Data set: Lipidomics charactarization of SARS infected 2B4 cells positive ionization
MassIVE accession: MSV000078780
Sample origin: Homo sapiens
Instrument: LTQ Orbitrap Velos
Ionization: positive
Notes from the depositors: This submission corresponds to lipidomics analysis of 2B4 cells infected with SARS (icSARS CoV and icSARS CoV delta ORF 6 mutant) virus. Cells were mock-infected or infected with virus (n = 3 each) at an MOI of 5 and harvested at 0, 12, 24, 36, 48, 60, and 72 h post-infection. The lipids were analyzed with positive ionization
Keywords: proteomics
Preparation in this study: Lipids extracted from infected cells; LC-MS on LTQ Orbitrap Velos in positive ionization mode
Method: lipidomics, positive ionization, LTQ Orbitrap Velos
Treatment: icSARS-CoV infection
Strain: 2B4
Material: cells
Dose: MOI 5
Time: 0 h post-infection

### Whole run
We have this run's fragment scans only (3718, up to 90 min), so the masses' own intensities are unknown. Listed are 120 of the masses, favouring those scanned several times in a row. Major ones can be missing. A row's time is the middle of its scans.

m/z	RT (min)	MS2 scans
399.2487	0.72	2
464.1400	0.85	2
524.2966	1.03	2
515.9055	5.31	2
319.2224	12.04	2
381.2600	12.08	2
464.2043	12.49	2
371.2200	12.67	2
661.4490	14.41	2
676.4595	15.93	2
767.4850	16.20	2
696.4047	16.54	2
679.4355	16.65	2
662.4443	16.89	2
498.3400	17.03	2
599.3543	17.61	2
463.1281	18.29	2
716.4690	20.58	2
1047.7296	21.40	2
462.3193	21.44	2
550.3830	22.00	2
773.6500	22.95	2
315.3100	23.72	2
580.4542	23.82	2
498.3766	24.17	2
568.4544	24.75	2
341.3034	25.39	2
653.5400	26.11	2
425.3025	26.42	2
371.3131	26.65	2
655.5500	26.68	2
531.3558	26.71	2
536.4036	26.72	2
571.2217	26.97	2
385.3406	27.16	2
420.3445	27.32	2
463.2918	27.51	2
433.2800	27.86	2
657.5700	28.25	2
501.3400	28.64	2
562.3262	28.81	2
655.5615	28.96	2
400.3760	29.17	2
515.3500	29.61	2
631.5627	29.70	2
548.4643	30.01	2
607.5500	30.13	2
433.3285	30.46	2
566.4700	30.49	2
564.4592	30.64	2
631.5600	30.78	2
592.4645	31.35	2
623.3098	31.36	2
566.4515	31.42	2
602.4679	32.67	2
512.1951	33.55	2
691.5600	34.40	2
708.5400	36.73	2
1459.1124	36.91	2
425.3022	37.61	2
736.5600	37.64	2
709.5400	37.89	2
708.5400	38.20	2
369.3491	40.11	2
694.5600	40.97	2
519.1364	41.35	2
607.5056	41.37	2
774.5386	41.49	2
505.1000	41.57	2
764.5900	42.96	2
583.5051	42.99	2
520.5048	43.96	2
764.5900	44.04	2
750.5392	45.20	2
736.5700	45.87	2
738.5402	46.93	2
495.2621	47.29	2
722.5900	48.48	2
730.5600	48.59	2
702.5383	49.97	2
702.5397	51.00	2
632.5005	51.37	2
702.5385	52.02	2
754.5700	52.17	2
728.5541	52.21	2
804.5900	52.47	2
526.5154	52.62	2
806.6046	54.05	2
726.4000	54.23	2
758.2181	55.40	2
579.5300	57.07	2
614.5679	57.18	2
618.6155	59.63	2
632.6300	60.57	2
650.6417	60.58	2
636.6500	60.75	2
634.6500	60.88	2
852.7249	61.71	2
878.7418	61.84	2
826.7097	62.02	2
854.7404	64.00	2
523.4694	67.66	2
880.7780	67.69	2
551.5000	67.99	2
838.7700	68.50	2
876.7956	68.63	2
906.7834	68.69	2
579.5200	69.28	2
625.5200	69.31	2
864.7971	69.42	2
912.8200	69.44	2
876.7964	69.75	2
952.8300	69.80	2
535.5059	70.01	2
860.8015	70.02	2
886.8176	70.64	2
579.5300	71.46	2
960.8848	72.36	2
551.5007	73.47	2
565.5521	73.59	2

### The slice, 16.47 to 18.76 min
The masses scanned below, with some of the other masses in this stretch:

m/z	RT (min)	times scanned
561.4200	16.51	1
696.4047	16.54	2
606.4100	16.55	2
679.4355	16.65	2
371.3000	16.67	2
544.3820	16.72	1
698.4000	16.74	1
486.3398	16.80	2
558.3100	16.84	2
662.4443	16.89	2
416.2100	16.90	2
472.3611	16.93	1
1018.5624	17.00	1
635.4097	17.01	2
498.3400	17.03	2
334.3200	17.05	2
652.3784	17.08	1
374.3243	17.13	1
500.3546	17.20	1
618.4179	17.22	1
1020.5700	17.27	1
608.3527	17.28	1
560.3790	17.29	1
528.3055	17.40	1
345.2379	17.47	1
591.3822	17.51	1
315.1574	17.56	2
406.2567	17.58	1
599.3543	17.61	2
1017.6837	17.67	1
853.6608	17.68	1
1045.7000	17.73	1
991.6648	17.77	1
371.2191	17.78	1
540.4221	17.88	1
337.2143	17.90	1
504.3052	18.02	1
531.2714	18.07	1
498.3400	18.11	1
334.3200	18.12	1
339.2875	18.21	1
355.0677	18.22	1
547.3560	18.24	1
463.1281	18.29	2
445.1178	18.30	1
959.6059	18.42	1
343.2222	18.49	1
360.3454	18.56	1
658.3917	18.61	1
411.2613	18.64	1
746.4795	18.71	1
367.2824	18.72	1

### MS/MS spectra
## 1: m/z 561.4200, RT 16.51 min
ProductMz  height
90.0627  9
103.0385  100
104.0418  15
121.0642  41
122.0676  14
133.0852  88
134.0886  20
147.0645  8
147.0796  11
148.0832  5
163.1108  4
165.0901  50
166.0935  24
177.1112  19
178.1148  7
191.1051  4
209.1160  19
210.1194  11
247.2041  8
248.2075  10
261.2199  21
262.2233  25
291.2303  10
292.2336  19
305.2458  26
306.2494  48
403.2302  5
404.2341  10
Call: Small ions: 133.0852 C6H13O3+, 121.0642 C8H9O+, 103.0385 C4H7O3+. Formula candidates: C28H57N4O7+ 0.10. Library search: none.

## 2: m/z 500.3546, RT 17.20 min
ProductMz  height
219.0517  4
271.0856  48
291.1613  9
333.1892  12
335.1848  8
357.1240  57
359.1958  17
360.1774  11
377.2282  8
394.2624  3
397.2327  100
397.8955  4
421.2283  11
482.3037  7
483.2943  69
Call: Best ion formula, uncertain: C27H50NO7+. This scan alone may not settle the call. Much of the strong signal is not assigned to this ion.

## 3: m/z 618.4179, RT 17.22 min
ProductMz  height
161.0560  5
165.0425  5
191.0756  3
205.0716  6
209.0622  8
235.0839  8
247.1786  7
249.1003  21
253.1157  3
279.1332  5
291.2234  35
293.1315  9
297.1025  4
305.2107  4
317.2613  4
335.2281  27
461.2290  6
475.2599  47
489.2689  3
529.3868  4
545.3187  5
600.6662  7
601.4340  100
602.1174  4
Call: Best ion formula, uncertain: C32H60NO10+. This scan alone may not settle the call. Much of the strong signal is not assigned to this ion.

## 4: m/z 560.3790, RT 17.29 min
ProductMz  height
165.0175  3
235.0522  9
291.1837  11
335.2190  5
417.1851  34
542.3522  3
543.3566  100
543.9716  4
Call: Best ion formula, uncertain: C29H54NO9+. This scan alone may not settle the call.

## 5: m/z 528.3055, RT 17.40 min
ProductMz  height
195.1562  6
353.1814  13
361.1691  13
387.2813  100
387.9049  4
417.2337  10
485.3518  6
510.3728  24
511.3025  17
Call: Best ion formula, uncertain: C27H47NO7P+.

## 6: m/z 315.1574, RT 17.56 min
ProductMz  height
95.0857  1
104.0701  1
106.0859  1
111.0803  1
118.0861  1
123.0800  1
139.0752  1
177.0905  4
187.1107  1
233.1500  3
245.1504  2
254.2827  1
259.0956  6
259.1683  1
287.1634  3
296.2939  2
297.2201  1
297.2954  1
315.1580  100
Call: Best ion formula, uncertain: C19H23O4+. This scan alone may not settle the call.
Peak assignments:
315.1580: C19H23O4+ (precursor)
287.1634: C18H23O3+
259.1683: C17H23O2+
259.0956: C15H15O4+
187.1107: C13H15O+
177.0905: C11H13O2+
139.0752: C8H11O2+
123.0800: C8H11O+
111.0803: C7H11O+
95.0857: C7H11+

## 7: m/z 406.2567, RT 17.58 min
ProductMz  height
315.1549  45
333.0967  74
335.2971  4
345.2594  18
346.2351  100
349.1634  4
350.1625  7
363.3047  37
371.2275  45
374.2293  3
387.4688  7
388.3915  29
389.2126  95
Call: Best ion formula, uncertain: C23H36NO5+. Much of the strong signal is not assigned to this ion.

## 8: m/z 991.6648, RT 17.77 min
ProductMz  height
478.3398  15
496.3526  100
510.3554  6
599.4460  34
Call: Best ion formula, uncertain: C48H101N2O14P2+. This scan alone may not settle the call.
Peak assignments:
496.3526: C28H51NO4P+

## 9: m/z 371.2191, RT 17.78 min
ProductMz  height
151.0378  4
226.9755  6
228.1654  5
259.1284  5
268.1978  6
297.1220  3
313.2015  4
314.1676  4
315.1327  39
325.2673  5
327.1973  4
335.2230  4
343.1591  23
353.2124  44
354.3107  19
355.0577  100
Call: Best ion formula, uncertain: C23H31O4+. This scan alone may not settle the call. Much of the strong signal is not assigned to this ion.

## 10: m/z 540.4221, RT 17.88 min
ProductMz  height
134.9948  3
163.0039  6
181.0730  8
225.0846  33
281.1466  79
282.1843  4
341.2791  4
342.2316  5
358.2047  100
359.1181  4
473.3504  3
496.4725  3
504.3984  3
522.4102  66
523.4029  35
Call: Composition C31H58NO6+; not identified further. This scan alone may not settle the call. Much of the strong signal is not assigned to this ion.

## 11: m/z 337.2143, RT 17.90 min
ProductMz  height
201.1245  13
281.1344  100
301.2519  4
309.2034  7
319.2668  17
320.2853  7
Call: Best ion formula, uncertain: C23H29O2+. Another ion of the same compound would help confirm this. Much of the strong signal is not assigned to this ion.

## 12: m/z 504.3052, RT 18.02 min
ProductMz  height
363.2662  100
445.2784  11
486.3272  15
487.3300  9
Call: A weak lead: LPE 20:3, C25H46NO7P, [M+H]+. This scan alone may not settle the call.

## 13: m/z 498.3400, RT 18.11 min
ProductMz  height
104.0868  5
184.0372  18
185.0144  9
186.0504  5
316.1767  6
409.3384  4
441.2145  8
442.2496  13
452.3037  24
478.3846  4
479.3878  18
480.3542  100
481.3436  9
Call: Best ion formula, uncertain: C27H48NO7+. This scan alone may not settle the call. Much of the strong signal is not assigned to this ion.

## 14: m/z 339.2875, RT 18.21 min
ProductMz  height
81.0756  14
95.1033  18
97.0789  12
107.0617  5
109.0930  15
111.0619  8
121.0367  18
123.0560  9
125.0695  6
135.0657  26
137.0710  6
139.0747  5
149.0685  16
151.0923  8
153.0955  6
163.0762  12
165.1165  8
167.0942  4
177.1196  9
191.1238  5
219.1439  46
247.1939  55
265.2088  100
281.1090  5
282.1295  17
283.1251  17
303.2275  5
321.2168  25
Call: Composition C21H39O3+; not identified further. This scan alone may not settle the call. Much of the strong signal is not assigned to this ion.

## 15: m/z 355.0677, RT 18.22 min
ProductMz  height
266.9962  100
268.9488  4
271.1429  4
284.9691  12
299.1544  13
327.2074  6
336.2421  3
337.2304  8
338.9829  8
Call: Likely siloxane background ion. This scan alone may not settle the call.

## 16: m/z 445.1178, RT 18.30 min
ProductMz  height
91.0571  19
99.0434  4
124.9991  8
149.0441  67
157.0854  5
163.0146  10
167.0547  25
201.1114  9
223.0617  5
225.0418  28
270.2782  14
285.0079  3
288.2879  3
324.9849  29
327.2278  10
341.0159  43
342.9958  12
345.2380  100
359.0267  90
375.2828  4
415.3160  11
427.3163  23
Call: Likely siloxane background ion.

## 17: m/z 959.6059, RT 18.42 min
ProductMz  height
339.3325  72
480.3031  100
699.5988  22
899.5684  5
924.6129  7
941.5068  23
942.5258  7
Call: Likely the lipid LPE 18:1 (C23H46NO7P, [2M+H]+). Another ion of the same compound would help confirm this.

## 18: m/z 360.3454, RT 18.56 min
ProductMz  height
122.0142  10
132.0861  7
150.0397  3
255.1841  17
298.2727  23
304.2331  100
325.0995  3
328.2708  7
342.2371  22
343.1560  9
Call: Best ion formula, uncertain: C21H46NO3+. This scan alone may not settle the call. Much of the strong signal is not assigned to this ion.

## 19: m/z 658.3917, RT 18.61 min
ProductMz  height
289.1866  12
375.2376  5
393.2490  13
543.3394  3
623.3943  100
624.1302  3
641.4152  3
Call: Composition C37H56NO9+; not identified further. This scan alone may not settle the call. Much of the strong signal is not assigned to this ion.

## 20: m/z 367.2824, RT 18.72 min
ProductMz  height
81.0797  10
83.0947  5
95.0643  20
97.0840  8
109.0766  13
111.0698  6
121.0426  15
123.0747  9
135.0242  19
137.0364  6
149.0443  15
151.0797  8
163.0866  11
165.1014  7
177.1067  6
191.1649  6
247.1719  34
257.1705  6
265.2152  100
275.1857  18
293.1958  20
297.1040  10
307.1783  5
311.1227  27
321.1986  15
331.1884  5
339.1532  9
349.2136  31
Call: Best ion formula, uncertain: C22H39O4+. Much of the strong signal is not assigned to this ion.

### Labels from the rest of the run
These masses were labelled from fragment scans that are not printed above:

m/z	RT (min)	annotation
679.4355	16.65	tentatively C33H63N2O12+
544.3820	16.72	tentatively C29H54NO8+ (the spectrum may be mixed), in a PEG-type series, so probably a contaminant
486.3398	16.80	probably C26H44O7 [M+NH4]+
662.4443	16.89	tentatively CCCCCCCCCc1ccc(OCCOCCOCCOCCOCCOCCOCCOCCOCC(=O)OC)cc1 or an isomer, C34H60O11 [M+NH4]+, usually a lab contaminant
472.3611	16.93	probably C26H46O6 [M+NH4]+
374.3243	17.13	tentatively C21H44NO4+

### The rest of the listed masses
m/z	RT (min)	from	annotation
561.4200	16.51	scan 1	no label
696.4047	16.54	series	likely a PEG-type polymer or detergent, one of a series with steps of C2H4O
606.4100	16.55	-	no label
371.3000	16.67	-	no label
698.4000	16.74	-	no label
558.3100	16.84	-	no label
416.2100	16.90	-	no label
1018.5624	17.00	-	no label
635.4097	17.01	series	likely a PEG-type polymer or detergent, one of a series with steps of C2H4O
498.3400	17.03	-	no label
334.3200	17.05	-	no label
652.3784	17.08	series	likely a PEG-type polymer or detergent, one of a series with steps of C2H4O
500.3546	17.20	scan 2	tentatively C27H50NO7+ (the spectrum may be mixed), in a PEG-type series, so probably a contaminant
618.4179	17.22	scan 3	tentatively C32H60NO10+ (the spectrum may be mixed)
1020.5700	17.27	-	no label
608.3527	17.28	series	likely a PEG-type polymer or detergent, one of a series with steps of C2H4O
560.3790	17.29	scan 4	tentatively C29H54NO9+
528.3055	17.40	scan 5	tentatively C27H47NO7P+
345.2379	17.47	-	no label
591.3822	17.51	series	likely a PEG-type polymer or detergent, one of a series with steps of C2H4O
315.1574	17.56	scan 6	tentatively C19H23O4+
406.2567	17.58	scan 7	tentatively C23H36NO5+ (the spectrum may be mixed)
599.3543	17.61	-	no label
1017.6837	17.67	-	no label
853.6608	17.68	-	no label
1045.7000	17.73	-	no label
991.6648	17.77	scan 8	tentatively C48H101N2O14P2+
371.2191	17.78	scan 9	tentatively C23H31O4+ (the spectrum may be mixed)
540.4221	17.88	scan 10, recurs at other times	probably C31H58NO6+ (the spectrum may be mixed) (perhaps background, or a peak's tail)
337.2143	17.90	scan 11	tentatively C23H29O2+ (the spectrum may be mixed)
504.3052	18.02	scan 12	tentatively LPE 20:3, C25H46NO7P [M+H]+
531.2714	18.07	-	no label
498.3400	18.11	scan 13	tentatively C27H48NO7+ (the spectrum may be mixed)
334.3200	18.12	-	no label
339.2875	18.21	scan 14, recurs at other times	probably C21H39O3+ (the spectrum may be mixed) (perhaps background, or a peak's tail)
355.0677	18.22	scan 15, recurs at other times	probably a siloxane background ion (perhaps background, or a peak's tail)
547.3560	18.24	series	likely a PEG-type polymer or detergent, one of a series with steps of C2H4O
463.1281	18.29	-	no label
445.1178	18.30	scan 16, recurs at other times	probably a siloxane background ion (perhaps background, or a peak's tail)
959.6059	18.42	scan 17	likely LPE 18:1, C23H46NO7P [2M+H]+
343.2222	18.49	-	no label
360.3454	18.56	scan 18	tentatively C21H46NO3+ (the spectrum may be mixed)
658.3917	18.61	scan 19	probably C37H56NO9+ (the spectrum may be mixed)
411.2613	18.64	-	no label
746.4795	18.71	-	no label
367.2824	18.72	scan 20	tentatively C22H39O4+ (the spectrum may be mixed)